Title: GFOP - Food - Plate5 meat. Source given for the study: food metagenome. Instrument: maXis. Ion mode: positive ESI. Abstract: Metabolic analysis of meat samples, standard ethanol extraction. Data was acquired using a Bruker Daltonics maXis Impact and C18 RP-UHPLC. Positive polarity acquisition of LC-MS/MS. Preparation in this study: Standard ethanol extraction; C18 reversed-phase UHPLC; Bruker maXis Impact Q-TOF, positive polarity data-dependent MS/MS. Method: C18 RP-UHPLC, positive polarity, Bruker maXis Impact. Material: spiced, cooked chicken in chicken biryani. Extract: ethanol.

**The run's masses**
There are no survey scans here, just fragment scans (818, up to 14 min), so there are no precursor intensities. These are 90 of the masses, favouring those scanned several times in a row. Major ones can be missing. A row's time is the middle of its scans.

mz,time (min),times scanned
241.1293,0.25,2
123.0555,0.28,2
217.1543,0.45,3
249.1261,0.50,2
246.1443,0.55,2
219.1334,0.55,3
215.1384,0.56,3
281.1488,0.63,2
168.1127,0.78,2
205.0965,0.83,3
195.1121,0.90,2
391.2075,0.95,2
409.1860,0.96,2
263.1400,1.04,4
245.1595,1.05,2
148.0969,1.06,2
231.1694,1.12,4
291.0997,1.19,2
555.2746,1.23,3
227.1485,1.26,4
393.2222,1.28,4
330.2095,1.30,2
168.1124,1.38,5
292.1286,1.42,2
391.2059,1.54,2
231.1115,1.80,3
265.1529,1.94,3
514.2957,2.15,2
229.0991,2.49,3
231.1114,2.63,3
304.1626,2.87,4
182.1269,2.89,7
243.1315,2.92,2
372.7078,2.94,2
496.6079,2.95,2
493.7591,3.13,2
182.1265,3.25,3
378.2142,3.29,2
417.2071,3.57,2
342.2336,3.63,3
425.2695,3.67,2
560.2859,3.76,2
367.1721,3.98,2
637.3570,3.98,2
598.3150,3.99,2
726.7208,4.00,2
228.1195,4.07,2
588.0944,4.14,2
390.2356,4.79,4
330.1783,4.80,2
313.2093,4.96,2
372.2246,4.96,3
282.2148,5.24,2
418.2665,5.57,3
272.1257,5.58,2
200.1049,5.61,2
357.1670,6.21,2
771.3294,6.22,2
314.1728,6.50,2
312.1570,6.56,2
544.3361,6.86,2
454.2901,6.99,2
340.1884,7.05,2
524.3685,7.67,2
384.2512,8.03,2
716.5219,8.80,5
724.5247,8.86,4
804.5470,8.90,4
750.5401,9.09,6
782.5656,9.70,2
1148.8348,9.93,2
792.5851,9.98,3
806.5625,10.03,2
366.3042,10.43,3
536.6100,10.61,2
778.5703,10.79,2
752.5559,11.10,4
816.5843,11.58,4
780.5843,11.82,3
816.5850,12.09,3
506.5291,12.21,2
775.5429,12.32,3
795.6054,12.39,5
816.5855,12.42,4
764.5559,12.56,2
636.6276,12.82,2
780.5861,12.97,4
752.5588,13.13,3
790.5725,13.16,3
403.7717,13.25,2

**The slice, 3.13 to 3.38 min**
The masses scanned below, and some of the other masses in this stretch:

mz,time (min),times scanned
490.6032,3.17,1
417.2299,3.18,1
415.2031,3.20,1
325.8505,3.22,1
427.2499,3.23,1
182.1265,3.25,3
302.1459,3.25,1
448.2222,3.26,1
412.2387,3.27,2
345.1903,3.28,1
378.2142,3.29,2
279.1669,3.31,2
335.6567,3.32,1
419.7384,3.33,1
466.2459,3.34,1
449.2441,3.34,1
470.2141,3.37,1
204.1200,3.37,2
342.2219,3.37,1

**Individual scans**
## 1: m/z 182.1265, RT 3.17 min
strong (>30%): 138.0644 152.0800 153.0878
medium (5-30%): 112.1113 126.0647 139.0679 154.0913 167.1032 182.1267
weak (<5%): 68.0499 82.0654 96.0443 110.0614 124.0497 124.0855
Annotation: Likely formula C9H15N3O ([M+H]+, ion C9H16N3O+).
Peak assignments: 82.0654: C5H8N+ (loss of C4H8N2O); 112.1113: C7H14N+ (loss of C2H2N2O); 126.0647: C5H8N3O+ (loss of C4H8); 138.0644: C6H8N3O+ (loss of C3H8); 152.0800: C7H10N3O+ (loss of C2H6); 182.1267: precursor

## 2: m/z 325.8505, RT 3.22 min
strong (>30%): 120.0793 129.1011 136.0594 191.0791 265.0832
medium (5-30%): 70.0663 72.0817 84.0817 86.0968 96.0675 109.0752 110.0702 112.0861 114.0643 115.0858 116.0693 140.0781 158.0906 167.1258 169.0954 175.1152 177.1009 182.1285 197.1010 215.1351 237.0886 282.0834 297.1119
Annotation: By mass alone: 116.0693 C5H10NO2+, 115.0858 C5H11N2O+, 109.0752 C6H9N2+, 86.0968 C5H12N+, 84.0817 C5H10N+, 72.0817 C4H10N+. Commonly read as 84.0817 (lysine or pipecolate immonium), though other structures fit.

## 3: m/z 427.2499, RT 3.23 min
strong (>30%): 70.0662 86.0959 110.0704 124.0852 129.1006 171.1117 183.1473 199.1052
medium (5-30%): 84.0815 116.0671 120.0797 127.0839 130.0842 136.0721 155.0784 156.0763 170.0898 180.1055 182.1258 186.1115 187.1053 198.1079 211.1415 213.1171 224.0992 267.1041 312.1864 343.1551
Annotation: Best ion formula, uncertain: C20H35N4O6+. A better scan would help confirm this.
Peak assignments: 84.0815: C5H10N+; 86.0959: C5H12N+; 110.0704: C5H8N3+; 120.0797: C8H10N+; 124.0852: C6H10N3+; 129.1006: C6H13N2O+; 156.0763: C6H10N3O2+; 171.1117: C8H15N2O2+; 183.1473: C10H19N2O+; 186.1115: C9H16NO3+; 198.1079: C5H16N3O5+; 199.1052: C9H15N2O3+; 211.1415: C11H19N2O2+; 213.1171: C5H17N4O5+

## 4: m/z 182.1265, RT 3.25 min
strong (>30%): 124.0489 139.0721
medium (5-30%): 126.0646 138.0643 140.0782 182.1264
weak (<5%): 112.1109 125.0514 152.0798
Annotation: Likely formula C9H15N3O ([M+H]+, ion C9H16N3O+).
Peak assignments: 124.0489: C5H6N3O+ (loss of C4H10); 126.0646: C5H8N3O+ (loss of C4H8); 138.0643: C6H8N3O+ (loss of C3H8); 182.1264: precursor

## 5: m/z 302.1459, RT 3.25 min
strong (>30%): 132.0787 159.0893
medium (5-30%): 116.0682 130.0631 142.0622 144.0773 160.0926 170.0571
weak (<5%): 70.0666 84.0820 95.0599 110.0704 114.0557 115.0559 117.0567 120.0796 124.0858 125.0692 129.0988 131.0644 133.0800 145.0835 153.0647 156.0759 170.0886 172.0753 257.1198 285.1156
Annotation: Likely trp-pro, NC(Cc1c[nH]c2ccccc12)C(=O)N1CCCC1C(=O)O or a close isomer (C16H19N3O3, [M+H]+).
Peak assignments: 110.0704: C5H8N3+ (loss of C11H12O3); 114.0557: C5H8NO2+ (loss of C11H12N2O); 125.0692: C6H9N2O+ (loss of C10H11NO2)

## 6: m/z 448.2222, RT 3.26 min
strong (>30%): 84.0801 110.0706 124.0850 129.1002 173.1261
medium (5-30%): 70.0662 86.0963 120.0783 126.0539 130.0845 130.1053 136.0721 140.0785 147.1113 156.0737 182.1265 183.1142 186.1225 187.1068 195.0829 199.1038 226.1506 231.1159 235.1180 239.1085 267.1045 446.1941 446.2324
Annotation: By mass alone: 147.1113 C6H15N2O2+, 86.0963 C5H12N+, 84.0801 C5H10N+. Commonly read as 86.0963 (leucine or isoleucine immonium), 84.0801 (lysine or pipecolate immonium), though other structures fit.

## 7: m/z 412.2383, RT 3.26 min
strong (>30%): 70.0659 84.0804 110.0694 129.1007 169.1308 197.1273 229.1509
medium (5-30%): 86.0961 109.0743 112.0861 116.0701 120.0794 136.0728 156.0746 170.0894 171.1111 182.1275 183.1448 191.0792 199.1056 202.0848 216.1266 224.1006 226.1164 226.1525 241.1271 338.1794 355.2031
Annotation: By mass alone: 116.0701 C5H10NO2+, 86.0961 C5H12N+, 84.0804 C5H10N+, 70.0659 C4H8N+. Commonly read as 86.0961 (leucine or isoleucine immonium), 84.0804 (lysine or pipecolate immonium), 70.0659 (proline immonium), though other structures fit.

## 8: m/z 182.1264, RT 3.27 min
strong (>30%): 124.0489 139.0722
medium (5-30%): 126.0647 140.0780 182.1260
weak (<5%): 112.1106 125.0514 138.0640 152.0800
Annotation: Likely formula C9H15N3O ([M+H]+, ion C9H16N3O+).
Peak assignments: 124.0489: C5H6N3O+ (loss of C4H10); 126.0647: C5H8N3O+ (loss of C4H8); 182.1260: precursor

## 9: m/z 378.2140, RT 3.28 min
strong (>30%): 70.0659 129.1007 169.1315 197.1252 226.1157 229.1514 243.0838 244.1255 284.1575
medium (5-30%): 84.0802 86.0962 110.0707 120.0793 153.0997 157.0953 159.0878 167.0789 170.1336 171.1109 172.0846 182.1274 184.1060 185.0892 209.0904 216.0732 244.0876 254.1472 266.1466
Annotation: By mass alone: 86.0962 C5H12N+, 84.0802 C5H10N+, 70.0659 C4H8N+. Commonly read as 84.0802 (lysine or pipecolate immonium), 70.0659 (proline immonium), though other structures fit.

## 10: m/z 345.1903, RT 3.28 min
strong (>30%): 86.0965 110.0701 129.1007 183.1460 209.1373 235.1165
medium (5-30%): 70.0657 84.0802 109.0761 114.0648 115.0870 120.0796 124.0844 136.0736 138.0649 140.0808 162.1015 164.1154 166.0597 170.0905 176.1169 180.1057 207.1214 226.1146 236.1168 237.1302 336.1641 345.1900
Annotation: By mass alone: 115.0870 C5H11N2O+, 114.0648 C4H8N3O+, 109.0761 C6H9N2+, 86.0965 C5H12N+, 84.0802 C5H10N+, 70.0657 C4H8N+. Commonly read as 86.0965 (leucine or isoleucine immonium), 84.0802 (lysine or pipecolate immonium), 70.0657 (proline immonium), though other structures fit. Ranked ion formulas (unconfirmed): C18H25N4O3+, score 0.23.

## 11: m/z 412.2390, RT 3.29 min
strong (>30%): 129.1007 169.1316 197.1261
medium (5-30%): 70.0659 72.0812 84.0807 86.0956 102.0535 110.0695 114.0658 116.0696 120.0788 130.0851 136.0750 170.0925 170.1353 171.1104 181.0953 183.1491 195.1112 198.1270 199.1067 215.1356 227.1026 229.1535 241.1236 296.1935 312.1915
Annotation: By mass alone: 116.0696 C5H10NO2+, 102.0535 C4H8NO2+, 86.0956 C5H12N+, 84.0807 C5H10N+, 72.0812 C4H10N+, 70.0659 C4H8N+. Commonly read as 84.0807 (lysine or pipecolate immonium), 70.0659 (proline immonium), though other structures fit.

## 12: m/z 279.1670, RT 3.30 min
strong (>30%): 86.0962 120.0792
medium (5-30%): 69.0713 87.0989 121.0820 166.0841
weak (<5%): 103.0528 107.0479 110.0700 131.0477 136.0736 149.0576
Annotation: Likely H-Ile-Phe, CCC(C)C(N)C(=O)NC(Cc1ccccc1)C(=O)O or a close isomer (C15H22N2O3, [M+H]+). Class: Carboxylic acids and derivatives.
Peak assignments: 86.0962: C5H12N+ (loss of C10H11NO3); 107.0479: C7H7O+ (loss of C8H16N2O2); 120.0792: C8H10N+ (loss of C7H13NO3)
Possible structures for C15H22N2O3 [M+H]+ (probability): H-Ile-Phe, CCC(C)C(N)C(=O)NC(Cc1ccccc1)C(=O)O, p=0.35; H-Leu-Phe-OH, CC(C)CC(N)C(=O)NC(Cc1ccccc1)C(=O)O, p=0.22; something else, p=0.43

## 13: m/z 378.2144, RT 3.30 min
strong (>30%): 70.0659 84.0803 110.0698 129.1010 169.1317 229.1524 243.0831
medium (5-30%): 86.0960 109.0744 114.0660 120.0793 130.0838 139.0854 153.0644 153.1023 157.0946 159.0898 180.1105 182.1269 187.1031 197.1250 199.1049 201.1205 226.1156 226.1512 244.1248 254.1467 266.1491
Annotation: By mass alone: 153.1023 C8H13N2O+, 86.0960 C5H12N+, 84.0803 C5H10N+, 70.0659 C4H8N+. Commonly read as 84.0803 (lysine or pipecolate immonium), 70.0659 (proline immonium), though other structures fit.

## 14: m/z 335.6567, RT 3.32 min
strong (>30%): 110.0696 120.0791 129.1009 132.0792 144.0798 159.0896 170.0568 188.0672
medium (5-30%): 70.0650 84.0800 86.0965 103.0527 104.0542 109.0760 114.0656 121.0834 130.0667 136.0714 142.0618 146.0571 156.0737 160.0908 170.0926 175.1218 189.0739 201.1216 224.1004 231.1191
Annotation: By mass alone: 109.0760 C6H9N2+, 86.0965 C5H12N+, 84.0800 C5H10N+, 70.0650 C4H8N+. Commonly read as 86.0965 (leucine or isoleucine immonium), 70.0650 (proline immonium), though other structures fit.

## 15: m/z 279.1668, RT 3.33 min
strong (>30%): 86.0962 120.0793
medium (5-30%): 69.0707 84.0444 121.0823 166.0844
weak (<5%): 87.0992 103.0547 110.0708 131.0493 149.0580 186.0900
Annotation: Tentatively H-Phe-Leu-OH, CC(C)CC(NC(=O)C(N)Cc1ccccc1)C(=O)O or a related isomer (C15H22N2O3, [M+H]+).
Peak assignments: 69.0707: C5H9+; 84.0444: C4H6NO+ (loss of C11H17NO2); 86.0962: C5H12N+ (loss of C10H11NO3); 120.0793: C8H10N+ (loss of C7H13NO3); 166.0844: C9H12NO2+ (loss of C6H11NO)

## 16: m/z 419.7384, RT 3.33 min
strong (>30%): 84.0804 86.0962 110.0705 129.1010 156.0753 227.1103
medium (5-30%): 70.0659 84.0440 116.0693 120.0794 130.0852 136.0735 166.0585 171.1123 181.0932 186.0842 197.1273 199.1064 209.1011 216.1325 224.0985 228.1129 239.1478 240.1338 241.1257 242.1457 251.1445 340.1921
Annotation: By mass alone: 116.0693 C5H10NO2+, 86.0962 C5H12N+, 84.0804 C5H10N+, 84.0440 C4H6NO+, 70.0659 C4H8N+. Commonly read as 86.0962 (leucine or isoleucine immonium), 84.0804 (lysine or pipecolate immonium), 84.0440 (glutamate or glutamine fragment), though other structures fit.

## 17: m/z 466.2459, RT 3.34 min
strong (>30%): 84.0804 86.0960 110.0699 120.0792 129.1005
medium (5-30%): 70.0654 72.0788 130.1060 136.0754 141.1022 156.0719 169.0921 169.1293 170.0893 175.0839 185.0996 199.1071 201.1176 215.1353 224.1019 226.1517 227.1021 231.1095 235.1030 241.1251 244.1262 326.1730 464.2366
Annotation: By mass alone: 141.1022 C7H13N2O+, 86.0960 C5H12N+, 84.0804 C5H10N+, 70.0654 C4H8N+. Commonly read as 86.0960 (leucine or isoleucine immonium), 84.0804 (lysine or pipecolate immonium), 70.0654 (proline immonium), though other structures fit.

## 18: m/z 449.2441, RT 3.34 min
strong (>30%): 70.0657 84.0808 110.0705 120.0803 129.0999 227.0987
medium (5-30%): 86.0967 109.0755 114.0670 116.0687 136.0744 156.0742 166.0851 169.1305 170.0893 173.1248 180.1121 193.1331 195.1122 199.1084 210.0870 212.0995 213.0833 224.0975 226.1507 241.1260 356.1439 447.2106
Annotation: By mass alone: 120.0803 C8H10N+, 109.0755 C6H9N2+, 86.0967 C5H12N+, 84.0808 C5H10N+, 70.0657 C4H8N+. Commonly read as 120.0803 (phenylalanine immonium), 86.0967 (leucine or isoleucine immonium), 84.0808 (lysine or pipecolate immonium), though other structures fit.

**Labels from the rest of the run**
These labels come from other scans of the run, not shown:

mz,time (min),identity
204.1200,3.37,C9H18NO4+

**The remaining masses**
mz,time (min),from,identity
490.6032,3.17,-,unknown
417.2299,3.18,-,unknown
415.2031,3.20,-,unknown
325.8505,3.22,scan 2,unknown
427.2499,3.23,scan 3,tentatively C20H35N4O6+
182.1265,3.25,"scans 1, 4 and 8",probably C9H15N3O [M+H]+
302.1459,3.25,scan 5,"likely trp-pro or an isomer, C16H19N3O3 [M+H]+"
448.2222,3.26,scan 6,unknown
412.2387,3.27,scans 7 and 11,unknown
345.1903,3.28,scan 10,unknown
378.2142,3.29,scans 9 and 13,unknown
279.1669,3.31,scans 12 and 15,"likely H-Ile-Phe or an isomer, C15H22N2O3 [M+H]+"
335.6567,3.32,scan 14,unknown
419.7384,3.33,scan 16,unknown
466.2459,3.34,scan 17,unknown
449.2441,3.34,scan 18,unknown
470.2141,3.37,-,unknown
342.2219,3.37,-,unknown